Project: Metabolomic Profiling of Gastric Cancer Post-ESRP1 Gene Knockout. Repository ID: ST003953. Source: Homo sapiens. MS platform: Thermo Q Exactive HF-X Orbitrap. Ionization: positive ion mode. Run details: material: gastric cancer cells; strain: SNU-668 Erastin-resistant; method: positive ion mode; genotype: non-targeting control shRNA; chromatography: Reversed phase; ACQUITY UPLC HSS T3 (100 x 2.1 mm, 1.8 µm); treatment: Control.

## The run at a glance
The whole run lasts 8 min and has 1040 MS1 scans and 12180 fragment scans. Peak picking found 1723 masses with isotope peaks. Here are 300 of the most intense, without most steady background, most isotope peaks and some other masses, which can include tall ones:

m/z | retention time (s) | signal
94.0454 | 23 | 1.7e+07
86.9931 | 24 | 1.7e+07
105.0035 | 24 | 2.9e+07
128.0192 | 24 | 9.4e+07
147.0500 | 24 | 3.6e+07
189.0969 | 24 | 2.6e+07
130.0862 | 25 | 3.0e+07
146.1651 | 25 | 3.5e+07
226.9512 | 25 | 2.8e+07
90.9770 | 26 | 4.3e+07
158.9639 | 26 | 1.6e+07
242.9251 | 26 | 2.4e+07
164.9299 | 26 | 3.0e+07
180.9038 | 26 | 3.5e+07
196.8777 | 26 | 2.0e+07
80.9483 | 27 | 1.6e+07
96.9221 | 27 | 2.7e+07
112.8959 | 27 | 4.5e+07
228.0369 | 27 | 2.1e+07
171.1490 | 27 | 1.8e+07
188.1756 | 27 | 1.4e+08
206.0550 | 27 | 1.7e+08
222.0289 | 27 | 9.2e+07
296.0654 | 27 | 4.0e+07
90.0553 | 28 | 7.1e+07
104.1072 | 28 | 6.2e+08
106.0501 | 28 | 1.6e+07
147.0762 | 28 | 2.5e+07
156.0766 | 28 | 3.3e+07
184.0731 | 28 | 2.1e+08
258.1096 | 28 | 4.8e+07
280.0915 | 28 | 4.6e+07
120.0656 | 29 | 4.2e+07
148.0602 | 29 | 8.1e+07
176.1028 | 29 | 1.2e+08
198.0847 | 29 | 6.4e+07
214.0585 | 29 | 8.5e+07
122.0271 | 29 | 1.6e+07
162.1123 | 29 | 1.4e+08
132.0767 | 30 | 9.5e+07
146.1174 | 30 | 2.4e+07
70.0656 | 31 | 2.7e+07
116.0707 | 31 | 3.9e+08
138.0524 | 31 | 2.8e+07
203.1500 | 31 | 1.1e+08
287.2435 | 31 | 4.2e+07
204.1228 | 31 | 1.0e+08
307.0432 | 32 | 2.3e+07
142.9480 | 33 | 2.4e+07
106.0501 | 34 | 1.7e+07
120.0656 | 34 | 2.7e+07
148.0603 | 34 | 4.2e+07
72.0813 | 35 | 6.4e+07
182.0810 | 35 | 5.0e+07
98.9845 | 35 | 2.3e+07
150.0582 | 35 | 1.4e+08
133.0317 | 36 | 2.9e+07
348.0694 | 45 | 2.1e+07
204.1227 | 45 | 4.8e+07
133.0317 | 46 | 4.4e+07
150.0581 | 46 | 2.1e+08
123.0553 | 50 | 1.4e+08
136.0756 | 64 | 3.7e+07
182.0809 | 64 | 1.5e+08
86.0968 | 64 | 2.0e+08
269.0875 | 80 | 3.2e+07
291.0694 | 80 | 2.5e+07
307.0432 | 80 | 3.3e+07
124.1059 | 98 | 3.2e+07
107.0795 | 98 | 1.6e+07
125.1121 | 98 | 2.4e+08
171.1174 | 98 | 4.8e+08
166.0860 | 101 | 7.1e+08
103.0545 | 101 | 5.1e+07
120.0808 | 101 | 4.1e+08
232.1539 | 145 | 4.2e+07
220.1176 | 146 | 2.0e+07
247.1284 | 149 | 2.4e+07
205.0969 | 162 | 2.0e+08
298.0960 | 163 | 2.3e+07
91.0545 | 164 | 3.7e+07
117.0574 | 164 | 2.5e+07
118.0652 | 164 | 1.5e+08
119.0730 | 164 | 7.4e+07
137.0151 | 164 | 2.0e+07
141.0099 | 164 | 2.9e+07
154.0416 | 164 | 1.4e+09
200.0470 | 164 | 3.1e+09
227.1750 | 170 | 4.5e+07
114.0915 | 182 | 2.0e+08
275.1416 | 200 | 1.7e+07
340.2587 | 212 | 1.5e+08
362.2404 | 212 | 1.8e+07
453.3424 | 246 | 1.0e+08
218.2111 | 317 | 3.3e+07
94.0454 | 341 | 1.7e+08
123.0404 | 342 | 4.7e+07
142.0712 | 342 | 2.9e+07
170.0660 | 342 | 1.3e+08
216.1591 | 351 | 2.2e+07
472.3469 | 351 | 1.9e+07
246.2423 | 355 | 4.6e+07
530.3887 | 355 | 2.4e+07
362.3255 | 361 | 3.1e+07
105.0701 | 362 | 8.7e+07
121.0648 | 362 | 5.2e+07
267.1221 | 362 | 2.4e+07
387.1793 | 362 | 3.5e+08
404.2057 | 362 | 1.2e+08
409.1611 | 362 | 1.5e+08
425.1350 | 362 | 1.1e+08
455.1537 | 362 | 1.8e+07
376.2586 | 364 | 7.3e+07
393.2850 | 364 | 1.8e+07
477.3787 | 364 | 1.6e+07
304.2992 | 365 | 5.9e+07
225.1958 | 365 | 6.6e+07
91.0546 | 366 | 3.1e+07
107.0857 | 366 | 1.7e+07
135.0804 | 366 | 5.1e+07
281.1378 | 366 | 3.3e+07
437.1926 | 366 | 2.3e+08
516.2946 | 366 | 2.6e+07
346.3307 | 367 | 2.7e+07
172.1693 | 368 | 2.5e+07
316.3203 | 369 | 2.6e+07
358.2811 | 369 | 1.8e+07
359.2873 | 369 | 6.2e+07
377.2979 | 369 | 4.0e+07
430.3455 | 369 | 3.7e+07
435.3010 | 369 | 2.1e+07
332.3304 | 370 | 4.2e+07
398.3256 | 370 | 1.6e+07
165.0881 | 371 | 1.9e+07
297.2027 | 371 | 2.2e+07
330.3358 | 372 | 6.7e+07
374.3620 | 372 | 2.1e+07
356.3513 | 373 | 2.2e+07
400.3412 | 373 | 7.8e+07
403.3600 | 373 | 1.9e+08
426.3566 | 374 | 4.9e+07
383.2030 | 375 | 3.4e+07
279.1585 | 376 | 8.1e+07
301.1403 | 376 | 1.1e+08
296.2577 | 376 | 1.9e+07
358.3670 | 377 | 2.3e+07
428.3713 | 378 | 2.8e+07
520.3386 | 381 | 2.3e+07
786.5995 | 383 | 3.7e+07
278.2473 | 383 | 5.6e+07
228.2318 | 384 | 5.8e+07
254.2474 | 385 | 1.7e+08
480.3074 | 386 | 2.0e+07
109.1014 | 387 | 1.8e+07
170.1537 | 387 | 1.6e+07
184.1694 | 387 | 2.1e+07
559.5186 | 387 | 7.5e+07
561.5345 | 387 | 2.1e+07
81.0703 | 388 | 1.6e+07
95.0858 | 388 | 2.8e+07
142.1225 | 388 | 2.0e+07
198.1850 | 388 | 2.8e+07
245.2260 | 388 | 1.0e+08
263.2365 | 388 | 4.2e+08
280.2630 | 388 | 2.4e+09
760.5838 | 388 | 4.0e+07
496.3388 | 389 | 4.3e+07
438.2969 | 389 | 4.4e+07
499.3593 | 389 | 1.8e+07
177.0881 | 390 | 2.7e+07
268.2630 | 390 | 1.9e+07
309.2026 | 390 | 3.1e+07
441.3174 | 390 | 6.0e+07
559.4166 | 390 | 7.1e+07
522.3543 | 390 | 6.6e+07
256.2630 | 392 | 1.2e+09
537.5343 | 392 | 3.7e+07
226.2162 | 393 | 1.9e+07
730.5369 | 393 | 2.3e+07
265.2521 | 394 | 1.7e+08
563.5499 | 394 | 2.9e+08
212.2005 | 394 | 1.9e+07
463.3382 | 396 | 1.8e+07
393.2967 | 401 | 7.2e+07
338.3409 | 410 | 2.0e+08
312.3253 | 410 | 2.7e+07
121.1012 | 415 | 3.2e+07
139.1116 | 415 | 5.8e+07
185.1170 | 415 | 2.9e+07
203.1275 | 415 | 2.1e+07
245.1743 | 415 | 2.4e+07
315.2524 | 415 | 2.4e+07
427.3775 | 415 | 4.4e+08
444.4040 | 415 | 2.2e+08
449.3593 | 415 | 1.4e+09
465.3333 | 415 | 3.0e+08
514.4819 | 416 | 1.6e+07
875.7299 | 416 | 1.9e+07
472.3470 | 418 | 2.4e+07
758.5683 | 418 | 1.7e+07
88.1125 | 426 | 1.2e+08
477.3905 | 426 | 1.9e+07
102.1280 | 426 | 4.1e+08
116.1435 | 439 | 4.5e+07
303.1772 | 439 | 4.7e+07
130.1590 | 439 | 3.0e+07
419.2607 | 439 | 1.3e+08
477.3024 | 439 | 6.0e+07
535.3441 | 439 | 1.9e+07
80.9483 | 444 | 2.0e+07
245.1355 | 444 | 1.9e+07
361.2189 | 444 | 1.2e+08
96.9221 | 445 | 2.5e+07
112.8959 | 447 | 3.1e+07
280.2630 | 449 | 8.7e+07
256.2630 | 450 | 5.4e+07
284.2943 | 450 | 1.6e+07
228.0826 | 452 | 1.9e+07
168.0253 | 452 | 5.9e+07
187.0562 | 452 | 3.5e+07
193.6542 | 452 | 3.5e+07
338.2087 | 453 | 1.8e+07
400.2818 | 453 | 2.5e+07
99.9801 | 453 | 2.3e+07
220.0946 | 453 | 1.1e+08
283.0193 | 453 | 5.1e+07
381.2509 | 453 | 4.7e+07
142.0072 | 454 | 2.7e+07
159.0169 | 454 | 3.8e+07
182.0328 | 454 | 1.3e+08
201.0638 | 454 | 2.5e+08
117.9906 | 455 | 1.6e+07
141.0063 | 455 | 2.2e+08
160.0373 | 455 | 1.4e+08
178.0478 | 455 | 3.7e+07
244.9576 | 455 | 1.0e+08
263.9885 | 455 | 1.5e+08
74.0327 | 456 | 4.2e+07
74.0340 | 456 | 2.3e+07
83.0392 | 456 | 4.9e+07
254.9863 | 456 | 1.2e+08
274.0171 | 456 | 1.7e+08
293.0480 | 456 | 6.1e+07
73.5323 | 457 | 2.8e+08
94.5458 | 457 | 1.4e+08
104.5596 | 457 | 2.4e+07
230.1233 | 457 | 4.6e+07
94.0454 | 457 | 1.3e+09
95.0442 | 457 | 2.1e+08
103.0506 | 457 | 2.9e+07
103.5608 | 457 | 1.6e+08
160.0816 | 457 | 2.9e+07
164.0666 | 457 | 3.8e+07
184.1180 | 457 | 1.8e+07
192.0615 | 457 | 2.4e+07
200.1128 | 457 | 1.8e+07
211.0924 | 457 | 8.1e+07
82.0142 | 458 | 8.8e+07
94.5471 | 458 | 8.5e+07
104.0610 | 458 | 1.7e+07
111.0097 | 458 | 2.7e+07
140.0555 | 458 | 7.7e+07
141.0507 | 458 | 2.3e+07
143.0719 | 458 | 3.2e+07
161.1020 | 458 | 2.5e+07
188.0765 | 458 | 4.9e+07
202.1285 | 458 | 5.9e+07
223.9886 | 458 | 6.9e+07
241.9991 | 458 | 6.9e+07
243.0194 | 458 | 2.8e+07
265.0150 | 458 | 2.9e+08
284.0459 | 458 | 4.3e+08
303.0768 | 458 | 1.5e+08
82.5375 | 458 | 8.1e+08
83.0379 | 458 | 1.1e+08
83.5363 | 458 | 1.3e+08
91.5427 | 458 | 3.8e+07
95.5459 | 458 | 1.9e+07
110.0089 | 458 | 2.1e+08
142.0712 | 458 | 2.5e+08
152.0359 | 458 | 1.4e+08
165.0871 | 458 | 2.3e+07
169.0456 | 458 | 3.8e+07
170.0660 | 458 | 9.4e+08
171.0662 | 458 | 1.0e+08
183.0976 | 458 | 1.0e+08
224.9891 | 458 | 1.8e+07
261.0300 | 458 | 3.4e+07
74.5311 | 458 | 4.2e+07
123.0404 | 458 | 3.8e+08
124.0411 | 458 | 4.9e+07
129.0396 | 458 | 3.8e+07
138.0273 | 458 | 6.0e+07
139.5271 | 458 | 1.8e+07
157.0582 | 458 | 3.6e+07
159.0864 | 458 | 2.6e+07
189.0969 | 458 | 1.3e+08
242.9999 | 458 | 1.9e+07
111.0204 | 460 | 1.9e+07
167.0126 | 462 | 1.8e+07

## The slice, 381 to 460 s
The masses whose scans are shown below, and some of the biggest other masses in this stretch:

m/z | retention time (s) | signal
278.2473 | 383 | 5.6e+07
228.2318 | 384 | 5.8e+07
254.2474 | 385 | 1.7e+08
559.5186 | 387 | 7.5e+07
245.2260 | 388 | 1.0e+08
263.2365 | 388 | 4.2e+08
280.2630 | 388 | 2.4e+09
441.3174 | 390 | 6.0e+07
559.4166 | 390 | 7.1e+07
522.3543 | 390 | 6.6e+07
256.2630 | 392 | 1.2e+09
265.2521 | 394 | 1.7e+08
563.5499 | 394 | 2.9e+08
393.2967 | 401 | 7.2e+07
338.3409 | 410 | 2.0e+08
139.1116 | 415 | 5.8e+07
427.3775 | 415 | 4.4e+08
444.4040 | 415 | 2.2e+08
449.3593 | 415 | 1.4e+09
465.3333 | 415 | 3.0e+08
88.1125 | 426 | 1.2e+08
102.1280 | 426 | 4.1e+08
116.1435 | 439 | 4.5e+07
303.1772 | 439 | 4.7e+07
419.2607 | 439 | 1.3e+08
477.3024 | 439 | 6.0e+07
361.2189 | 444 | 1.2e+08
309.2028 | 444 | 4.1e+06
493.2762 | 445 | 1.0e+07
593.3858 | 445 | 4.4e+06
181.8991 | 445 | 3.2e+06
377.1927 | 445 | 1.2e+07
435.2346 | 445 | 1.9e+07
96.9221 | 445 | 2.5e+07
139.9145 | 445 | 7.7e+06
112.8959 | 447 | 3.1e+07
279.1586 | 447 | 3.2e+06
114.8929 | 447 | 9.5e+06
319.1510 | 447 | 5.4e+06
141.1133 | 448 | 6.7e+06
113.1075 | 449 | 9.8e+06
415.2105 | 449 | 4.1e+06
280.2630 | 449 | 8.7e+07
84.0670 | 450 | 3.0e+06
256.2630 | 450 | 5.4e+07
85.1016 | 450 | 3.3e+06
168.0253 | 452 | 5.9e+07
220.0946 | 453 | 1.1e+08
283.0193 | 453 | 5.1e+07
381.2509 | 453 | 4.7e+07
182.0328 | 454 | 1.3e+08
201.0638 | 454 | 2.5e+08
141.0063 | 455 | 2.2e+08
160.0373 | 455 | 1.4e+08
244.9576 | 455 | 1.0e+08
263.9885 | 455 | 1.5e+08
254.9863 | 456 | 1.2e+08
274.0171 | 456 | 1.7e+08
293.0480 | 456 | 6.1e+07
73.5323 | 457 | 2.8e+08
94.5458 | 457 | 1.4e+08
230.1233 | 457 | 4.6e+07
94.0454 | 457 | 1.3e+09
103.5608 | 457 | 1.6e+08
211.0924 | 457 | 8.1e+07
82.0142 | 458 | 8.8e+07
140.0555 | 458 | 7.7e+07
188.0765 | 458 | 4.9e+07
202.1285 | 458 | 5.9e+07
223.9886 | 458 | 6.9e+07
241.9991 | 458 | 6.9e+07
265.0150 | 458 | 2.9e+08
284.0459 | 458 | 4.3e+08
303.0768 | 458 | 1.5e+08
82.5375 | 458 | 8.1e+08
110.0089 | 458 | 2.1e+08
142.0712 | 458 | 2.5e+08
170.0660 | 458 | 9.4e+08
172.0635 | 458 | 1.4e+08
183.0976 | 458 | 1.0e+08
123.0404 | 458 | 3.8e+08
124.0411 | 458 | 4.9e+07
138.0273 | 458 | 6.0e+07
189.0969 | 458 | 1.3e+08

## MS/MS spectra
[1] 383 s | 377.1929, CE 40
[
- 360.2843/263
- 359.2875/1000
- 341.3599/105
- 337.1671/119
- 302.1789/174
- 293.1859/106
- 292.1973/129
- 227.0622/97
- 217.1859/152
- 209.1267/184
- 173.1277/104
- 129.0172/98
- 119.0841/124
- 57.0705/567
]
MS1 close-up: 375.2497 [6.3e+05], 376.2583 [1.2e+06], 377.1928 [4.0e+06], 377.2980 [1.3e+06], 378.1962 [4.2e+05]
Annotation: Low-mass fragments fit 57.0705 C4H9+.

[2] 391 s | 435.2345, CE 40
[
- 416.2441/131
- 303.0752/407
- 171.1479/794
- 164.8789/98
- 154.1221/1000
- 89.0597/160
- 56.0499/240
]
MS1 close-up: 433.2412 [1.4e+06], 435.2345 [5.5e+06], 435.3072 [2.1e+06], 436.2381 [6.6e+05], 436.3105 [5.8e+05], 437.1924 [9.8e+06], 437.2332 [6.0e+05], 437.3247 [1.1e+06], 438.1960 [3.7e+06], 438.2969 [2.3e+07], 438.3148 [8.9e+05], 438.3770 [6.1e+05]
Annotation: The ion is C19H40KO8+. Another ion of the same compound would help confirm this.

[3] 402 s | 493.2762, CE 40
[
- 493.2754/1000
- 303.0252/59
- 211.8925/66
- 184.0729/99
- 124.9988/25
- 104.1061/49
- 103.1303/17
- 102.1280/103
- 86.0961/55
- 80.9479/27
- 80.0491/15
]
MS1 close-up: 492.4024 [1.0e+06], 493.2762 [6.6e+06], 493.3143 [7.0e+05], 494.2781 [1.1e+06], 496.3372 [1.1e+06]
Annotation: Low-mass fragments fit 102.1280 C6H16N+, 86.0961 C5H12N+, 80.0491 C5H6N+.

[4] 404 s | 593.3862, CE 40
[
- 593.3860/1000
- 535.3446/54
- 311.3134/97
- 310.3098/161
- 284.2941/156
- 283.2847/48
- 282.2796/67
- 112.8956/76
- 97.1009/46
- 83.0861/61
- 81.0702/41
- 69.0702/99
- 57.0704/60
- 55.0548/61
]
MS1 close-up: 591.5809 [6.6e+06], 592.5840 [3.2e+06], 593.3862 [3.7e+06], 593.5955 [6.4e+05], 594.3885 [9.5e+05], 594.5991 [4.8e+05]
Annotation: Low-mass fragments fit 97.1009 C7H13+, 83.0861 C6H11+, 81.0702 C6H9+, 69.0702 C5H9+, 57.0704 C4H9+, 55.0548 C4H7+.

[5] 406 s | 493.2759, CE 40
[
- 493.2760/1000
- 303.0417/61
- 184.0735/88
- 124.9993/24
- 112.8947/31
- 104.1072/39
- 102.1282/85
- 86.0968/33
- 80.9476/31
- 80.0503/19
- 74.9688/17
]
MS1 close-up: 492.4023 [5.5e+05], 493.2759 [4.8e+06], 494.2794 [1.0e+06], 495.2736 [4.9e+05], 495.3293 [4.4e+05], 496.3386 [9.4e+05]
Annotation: Low-mass fragments fit 104.1072 C5H14NO+, 102.1282 C6H16N+, 86.0968 C5H12N+.

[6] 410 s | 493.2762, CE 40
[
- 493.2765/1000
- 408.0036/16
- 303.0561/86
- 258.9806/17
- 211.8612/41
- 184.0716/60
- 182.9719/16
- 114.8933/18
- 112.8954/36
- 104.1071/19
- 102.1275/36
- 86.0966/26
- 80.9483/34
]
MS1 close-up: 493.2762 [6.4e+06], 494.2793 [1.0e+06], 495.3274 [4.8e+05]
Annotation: Low-mass fragments fit 104.1071 C5H14NO+, 102.1275 C6H16N+, 86.0966 C5H12N+.

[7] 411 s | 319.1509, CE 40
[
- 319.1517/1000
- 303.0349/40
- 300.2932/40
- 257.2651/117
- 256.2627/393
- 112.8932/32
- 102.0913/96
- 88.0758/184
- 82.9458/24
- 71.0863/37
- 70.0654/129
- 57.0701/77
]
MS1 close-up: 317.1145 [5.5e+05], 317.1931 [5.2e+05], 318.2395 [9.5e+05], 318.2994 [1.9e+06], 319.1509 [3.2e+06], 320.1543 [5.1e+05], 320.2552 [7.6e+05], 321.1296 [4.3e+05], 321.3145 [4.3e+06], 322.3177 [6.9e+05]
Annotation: Low-mass fragments fit 102.0913 C5H12NO+, 88.0758 C4H10NO+, 70.0654 C4H8N+, 57.0701 C4H9+.

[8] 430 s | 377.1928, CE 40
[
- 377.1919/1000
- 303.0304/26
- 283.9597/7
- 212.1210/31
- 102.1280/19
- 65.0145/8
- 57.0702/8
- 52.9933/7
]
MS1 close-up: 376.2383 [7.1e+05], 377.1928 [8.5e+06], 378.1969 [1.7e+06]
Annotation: The ion is C16H34KO7+. Another ion of the same compound would help confirm this.

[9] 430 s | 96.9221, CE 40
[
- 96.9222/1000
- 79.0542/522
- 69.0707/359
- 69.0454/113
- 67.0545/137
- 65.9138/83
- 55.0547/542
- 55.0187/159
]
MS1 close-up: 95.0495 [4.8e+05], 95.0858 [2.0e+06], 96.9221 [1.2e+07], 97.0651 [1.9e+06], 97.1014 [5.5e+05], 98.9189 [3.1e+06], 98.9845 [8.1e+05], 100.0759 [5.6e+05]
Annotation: No annotation.

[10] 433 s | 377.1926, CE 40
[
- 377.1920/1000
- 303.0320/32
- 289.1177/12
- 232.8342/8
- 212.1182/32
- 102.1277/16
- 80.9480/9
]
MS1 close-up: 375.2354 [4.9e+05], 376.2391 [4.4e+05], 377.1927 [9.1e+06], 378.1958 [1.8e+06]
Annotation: The ion is C16H34KO7+. Another ion of the same compound would help confirm this.

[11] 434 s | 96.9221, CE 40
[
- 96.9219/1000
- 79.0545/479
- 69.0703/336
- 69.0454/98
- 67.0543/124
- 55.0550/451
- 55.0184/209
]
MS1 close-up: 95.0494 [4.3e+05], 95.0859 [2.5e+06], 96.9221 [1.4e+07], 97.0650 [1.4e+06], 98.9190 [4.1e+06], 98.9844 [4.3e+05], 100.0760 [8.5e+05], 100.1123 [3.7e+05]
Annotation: No confident match or formula.

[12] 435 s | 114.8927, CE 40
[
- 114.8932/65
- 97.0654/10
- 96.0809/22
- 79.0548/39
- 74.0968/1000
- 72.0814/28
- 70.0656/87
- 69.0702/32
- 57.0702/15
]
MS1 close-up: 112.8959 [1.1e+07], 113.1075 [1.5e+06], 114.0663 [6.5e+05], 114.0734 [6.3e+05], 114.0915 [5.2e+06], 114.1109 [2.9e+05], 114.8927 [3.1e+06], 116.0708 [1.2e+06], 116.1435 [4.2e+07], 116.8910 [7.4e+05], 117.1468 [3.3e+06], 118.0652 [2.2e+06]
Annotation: No annotation.

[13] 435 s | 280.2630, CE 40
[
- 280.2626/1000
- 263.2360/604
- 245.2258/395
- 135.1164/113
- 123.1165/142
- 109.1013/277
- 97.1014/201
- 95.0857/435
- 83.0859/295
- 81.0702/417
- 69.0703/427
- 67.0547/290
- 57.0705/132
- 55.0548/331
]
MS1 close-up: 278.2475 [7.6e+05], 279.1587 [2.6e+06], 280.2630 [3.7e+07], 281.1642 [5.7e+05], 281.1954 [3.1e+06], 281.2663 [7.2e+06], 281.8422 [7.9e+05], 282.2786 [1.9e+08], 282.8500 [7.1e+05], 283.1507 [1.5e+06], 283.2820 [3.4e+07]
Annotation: The ion is C18H34NO+.
Assigned peaks: 55.0548 C4H7+; 57.0705 C4H9+; 67.0547 C5H7+; 69.0703 C5H9+; 81.0702 C6H9+; 83.0859 C6H11+; 95.0857 C7H11+; 97.1014 C7H13+; 109.1013 C8H13+; 123.1165 C9H15+; 135.1164 C10H15+; 245.2258 C18H29+; 280.2626 precursor

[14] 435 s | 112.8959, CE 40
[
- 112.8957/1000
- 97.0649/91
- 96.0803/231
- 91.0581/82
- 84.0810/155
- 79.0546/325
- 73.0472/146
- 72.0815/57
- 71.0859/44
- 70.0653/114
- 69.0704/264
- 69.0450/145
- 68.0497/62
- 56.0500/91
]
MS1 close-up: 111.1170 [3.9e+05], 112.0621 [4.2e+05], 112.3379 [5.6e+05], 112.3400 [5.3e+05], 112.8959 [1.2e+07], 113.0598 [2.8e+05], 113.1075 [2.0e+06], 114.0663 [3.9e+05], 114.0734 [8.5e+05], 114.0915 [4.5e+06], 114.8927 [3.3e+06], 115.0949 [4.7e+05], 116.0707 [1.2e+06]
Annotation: Not annotated.

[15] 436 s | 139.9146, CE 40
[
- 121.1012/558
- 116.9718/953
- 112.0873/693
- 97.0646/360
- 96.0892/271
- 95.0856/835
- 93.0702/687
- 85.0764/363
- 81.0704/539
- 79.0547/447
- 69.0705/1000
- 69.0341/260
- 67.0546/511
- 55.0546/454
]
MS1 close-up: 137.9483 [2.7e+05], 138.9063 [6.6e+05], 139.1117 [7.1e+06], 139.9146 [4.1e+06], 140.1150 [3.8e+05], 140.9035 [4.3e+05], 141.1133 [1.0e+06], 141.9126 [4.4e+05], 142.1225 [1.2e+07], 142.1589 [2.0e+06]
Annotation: Unknown.

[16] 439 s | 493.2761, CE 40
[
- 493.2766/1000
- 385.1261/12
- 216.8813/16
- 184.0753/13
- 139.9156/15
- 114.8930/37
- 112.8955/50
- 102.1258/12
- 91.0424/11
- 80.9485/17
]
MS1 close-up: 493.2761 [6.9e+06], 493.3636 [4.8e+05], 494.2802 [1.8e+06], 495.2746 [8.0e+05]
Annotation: The ion is C22H46KO9+. Another ion of the same compound would help confirm this.

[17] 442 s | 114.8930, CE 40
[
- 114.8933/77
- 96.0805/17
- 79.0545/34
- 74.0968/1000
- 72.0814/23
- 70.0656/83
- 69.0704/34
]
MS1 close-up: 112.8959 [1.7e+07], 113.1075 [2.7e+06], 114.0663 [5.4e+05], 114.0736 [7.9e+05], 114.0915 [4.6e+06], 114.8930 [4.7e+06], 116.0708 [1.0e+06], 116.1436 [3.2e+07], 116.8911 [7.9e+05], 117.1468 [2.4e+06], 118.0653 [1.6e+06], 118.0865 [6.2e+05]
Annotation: No confident match or formula.

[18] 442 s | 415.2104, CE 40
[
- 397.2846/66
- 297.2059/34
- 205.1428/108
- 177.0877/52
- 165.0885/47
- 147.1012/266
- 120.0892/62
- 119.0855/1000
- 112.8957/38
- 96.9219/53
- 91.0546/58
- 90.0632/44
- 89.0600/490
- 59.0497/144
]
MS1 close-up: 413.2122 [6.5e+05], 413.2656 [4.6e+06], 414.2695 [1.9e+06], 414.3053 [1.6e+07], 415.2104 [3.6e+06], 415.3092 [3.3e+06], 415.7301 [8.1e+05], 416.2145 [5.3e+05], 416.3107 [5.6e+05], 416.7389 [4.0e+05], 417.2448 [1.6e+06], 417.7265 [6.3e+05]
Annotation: The ion is C24H31O6+. A better scan would help confirm this. The spectrum may be mixed.
Assigned peaks: 59.0497 C3H7O+; 91.0546 C7H7+; 119.0855 C9H11+; 147.1012 C7H15O3+; 205.1428 C10H21O4+

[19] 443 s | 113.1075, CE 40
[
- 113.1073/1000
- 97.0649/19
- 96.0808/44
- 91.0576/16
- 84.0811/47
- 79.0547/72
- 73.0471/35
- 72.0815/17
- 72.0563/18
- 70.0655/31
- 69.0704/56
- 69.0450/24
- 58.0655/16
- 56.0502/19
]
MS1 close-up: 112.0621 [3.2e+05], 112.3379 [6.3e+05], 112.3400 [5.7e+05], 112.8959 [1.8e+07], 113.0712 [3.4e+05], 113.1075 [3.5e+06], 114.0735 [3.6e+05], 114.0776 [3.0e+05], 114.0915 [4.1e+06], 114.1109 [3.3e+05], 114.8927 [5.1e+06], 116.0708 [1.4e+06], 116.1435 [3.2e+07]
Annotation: C6H13N2+; most likely C6H12N2 as [M+H]+. No structure assigned. The spectrum may be mixed.
Assigned peaks: 56.0502 C3H6N+; 58.0655 C3H8N+; 69.0450 C3H5N2+; 69.0704 C5H9+; 70.0655 C4H8N+; 72.0815 C4H10N+; 84.0811 C5H10N+; 96.0808 C6H10N+; 113.1073 precursor

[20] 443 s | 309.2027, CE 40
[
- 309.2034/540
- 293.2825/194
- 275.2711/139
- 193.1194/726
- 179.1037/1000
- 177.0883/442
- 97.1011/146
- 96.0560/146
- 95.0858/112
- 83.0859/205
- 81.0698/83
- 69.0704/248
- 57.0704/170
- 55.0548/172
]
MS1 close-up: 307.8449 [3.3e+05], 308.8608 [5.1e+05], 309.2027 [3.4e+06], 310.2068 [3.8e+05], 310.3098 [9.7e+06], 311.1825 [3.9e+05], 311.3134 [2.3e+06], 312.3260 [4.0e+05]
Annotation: Best ion formula, uncertain: C16H30NaO4+. This spectrum alone may not be enough to confirm it.
Assigned peaks: 55.0548 C4H7+; 57.0704 C4H9+; 69.0704 C5H9+; 81.0698 C6H9+; 83.0859 C6H11+; 95.0858 C7H11+; 97.1011 C7H13+; 177.0883 C9H14NaO2+; 179.1037 C9H16NaO2+; 193.1194 C10H18NaO2+; 309.2034 precursor

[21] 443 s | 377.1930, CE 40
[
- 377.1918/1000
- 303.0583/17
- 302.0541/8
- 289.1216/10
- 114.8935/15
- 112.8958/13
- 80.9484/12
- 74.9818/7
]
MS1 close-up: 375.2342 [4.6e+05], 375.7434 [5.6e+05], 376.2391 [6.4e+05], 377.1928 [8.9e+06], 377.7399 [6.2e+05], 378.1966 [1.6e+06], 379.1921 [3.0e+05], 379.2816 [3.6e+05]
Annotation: The ion is C16H34KO7+. Another ion of the same compound would help confirm this.

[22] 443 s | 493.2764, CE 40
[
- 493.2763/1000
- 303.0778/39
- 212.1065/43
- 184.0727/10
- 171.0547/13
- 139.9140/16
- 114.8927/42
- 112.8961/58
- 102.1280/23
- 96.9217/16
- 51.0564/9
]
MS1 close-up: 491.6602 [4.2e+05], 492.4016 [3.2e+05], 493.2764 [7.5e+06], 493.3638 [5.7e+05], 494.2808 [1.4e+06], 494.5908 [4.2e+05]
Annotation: The ion is C22H46KO9+. Another ion of the same compound would help confirm this.

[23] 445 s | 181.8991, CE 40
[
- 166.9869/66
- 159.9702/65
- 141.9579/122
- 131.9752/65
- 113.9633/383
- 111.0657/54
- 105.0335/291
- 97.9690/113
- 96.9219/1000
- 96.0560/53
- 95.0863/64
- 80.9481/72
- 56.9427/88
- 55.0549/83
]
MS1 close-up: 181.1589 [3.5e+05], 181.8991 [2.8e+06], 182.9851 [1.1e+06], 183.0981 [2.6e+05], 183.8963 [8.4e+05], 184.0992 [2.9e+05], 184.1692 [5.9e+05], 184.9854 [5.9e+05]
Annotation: Likely inorganic or metal-containing ion.

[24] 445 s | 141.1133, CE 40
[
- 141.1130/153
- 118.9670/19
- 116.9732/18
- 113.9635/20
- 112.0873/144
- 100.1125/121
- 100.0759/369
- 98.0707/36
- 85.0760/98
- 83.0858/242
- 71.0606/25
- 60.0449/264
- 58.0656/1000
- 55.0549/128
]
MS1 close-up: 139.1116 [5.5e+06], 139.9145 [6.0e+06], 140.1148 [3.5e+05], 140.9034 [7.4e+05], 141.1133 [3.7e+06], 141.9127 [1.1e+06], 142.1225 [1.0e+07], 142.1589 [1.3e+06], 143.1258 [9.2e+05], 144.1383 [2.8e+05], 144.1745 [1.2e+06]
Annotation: Likely Methenamine, C1N2CN3CN1CN(C2)C3 (C6H12N4, [M+H]+). Class: Diazinanes.
Candidates for C6H12N4 [M+H]+, with the chance of each: Methenamine, C1N2CN3CN1CN(C2)C3 (0.86); not listed (0.14)
Assigned peaks: 55.0549 C4H7+; 58.0656 C3H8N+; 85.0760 C4H9N2+; 112.0873 C5H10N3+; 141.1130 precursor

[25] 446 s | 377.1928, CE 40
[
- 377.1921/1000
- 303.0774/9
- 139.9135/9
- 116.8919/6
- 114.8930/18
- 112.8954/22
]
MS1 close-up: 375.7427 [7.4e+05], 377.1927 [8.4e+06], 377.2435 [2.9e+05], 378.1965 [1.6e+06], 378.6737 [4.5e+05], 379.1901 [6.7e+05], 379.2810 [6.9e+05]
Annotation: The ion is C16H34KO7+. Another ion of the same compound would help confirm this.

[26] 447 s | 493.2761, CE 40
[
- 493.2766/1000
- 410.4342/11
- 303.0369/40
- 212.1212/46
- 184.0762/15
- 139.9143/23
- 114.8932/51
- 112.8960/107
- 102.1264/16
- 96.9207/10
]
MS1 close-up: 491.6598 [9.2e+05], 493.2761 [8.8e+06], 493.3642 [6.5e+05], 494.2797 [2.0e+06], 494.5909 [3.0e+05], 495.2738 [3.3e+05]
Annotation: The ion is C22H46KO9+. Another ion of the same compound would help confirm this.

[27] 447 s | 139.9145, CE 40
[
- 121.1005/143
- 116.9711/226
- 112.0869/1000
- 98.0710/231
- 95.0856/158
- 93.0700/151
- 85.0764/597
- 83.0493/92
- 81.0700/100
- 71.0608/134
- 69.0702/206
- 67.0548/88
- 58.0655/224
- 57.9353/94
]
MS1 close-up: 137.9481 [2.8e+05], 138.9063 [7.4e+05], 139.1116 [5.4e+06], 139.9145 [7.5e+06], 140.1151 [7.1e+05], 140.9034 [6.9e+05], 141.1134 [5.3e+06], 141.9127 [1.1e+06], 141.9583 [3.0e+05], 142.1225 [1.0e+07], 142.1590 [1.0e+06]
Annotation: No confident match or formula.

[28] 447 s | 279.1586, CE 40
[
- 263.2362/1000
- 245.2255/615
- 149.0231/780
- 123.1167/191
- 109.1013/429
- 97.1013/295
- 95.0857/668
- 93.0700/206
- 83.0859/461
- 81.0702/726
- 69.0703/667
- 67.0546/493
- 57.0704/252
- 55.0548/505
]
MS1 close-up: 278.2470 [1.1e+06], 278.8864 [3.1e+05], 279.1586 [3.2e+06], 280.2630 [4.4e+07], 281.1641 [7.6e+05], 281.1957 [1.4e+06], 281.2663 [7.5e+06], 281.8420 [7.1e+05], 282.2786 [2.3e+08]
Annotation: C16H23O4+; most likely C16H22O4 as [M+H]+. No structure assigned. Class: Benzene and substituted derivatives.
Assigned peaks: 55.0548 C4H7+; 57.0704 C4H9+; 67.0546 C5H7+; 69.0703 C5H9+; 81.0702 C6H9+; 83.0859 C6H11+; 93.0700 C7H9+; 95.0857 C7H11+; 97.1013 C7H13+; 109.1013 C8H13+; 123.1167 C9H15+; 149.0231 C8H5O3+

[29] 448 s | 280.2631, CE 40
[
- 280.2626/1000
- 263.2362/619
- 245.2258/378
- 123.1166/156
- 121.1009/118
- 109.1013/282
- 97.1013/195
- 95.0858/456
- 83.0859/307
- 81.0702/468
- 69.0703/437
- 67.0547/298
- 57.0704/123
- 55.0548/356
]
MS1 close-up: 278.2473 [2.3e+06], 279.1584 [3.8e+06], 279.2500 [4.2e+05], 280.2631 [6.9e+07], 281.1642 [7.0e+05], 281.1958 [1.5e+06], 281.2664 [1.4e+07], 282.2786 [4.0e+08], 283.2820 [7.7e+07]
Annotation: A weak lead: FA 18:2 amide, C18H33NO, [M+H]+.
Assigned peaks: 55.0548 C4H7+; 57.0704 C4H9+; 67.0547 C5H7+; 69.0703 C5H9+; 81.0702 C6H9+; 83.0859 C6H11+; 95.0858 C7H11+; 97.1013 C7H13+; 109.1013 C8H13+; 121.1009 C9H13+; 123.1166 C9H15+; 245.2258 C18H29+; 263.2362 C18H31O+; 280.2626 precursor

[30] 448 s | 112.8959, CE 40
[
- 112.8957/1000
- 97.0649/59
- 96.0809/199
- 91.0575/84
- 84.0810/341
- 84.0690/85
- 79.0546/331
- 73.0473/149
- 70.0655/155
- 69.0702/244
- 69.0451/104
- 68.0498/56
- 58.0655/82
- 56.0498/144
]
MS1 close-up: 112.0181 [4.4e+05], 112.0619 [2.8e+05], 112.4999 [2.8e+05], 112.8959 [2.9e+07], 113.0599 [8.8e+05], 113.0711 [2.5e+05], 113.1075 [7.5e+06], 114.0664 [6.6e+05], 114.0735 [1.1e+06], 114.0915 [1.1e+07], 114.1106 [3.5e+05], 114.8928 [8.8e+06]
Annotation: No annotation.

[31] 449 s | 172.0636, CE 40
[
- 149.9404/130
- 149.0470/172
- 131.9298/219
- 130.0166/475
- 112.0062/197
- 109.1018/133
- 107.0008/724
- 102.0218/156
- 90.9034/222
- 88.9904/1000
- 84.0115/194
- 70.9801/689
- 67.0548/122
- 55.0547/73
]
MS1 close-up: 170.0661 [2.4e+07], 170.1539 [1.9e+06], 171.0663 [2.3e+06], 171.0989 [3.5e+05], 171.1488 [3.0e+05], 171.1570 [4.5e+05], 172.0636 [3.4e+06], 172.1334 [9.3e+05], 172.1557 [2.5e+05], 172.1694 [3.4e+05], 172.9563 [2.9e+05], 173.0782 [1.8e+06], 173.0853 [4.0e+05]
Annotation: Losses from the precursor: C3H6 to 130.0166. Low-mass fragments fit 109.1018 C8H13+, 67.0548 C5H7+, 55.0547 C4H7+.

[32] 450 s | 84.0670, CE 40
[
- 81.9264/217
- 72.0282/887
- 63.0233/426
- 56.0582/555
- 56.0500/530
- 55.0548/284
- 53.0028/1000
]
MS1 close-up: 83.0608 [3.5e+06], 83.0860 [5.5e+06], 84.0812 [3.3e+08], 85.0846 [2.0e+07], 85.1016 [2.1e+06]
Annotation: Low-mass fragments fit 56.0500 C3H6N+, 55.0548 C4H7+. The spectrum may be mixed.

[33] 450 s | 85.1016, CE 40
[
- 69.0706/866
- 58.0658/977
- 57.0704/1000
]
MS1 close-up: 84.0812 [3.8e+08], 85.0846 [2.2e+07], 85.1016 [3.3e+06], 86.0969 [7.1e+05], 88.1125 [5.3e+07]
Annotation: Best ion formula, uncertain: C6H13+. The spectrum may be mixed.
Assigned peaks: 57.0704 C4H9+; 69.0706 C5H9+

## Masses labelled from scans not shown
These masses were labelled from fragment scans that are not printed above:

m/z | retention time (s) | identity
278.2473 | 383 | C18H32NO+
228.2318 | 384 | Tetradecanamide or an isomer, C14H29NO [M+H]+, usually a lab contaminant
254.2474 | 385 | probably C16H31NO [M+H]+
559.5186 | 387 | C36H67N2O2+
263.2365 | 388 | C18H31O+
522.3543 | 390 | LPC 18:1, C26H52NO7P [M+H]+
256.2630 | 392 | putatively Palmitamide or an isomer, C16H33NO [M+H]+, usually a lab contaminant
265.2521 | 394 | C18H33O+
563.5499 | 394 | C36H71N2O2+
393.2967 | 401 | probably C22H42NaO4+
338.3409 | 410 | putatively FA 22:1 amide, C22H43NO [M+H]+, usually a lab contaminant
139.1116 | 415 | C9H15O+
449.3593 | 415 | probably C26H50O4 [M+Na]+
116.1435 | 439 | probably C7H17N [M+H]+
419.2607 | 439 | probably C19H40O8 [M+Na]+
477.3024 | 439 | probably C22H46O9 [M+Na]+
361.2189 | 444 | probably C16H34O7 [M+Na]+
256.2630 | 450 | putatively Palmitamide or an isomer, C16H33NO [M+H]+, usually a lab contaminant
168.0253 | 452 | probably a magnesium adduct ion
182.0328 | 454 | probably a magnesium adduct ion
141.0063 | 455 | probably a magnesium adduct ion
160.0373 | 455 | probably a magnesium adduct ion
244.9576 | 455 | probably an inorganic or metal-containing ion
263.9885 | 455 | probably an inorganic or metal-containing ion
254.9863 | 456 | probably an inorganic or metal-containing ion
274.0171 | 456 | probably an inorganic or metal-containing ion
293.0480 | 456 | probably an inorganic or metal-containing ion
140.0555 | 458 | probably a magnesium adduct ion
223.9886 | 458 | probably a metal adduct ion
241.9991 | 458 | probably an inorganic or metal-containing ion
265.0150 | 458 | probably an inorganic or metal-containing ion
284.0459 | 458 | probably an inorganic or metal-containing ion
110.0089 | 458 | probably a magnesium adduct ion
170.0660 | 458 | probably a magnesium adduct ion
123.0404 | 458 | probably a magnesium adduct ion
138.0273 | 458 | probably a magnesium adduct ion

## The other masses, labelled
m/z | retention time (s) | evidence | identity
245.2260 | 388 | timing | probably [M+H-H2O]+ of the molecule that gives 263.2365 (C18H30O)
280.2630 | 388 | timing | probably [M+NH4]+ of the molecule that gives 263.2365 (C18H30O)
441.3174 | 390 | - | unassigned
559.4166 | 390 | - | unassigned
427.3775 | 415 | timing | probably [M+H]+ of the molecule that gives 449.3593 (C26H50O4)
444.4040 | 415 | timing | probably [M+NH4]+ of the molecule that gives 449.3593 (C26H50O4)
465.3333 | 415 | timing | probably [M+K]+ of the molecule that gives 449.3593 (C26H50O4)
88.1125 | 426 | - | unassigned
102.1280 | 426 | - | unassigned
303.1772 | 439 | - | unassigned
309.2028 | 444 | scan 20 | tentatively C16H30NaO4+
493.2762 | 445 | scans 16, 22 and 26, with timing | probably [M+K]+ of the molecule that gives 477.3024 (C22H46O9)
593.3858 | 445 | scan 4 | unassigned
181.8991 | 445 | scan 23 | probably an inorganic or metal-containing ion
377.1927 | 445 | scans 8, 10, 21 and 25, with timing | probably [M+K]+ of the molecule that gives 361.2189 (C16H34O7)
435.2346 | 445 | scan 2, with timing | probably [M+K]+ of the molecule that gives 419.2607 (C19H40O8)
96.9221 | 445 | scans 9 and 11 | unassigned
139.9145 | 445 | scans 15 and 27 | unassigned
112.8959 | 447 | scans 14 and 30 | unassigned
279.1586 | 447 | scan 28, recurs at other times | probably C16H22O4 [M+H]+ (perhaps background, or a peak's tail)
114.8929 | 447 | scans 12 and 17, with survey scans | probably an isotope peak of 112.8959
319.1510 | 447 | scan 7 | unassigned
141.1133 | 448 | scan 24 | likely Methenamine, C6H12N4 [M+H]+, usually a lab contaminant
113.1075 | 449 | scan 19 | probably C6H12N2 [M+H]+ (the spectrum may be mixed)
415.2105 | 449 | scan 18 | probably C24H31O6+ (the spectrum may be mixed)
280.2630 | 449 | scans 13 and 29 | tentatively FA 18:2 amide, C18H33NO [M+H]+
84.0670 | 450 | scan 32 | unassigned
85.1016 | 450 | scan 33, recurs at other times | tentatively C6H13+ (the spectrum may be mixed) (perhaps background, or a peak's tail)
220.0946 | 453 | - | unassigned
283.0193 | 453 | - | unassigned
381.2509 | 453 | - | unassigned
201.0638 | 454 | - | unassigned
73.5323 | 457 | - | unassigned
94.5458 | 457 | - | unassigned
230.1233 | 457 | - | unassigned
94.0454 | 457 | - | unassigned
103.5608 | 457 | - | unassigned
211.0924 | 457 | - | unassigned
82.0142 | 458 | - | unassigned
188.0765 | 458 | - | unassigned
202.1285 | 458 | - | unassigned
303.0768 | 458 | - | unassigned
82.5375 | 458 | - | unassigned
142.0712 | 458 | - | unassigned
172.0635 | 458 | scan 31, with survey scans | probably an isotope peak of 170.0660
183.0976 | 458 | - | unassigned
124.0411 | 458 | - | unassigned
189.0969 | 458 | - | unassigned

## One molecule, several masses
- At 388 s, 3 masses probably come from one molecule, C18H30O: 263.2365 [M+H]+, 280.2630 [M+NH4]+ and 245.2260 [M+H-H2O]+.
- At 415 s, 4 masses probably come from one molecule, C26H50O4: 449.3593 [M+Na]+, 427.3775 [M+H]+, 444.4040 [M+NH4]+ and 465.3333 [M+K]+.
- At 439 s, 2 masses probably come from one molecule, C19H40O8: 419.2607 [M+Na]+ and 435.2346 [M+K]+.
- At 439 s, 2 masses probably come from one molecule, C22H46O9: 477.3024 [M+Na]+ and 493.2762 [M+K]+.
- At 444 s, 2 masses probably come from one molecule, C16H34O7: 361.2189 [M+Na]+ and 377.1927 [M+K]+.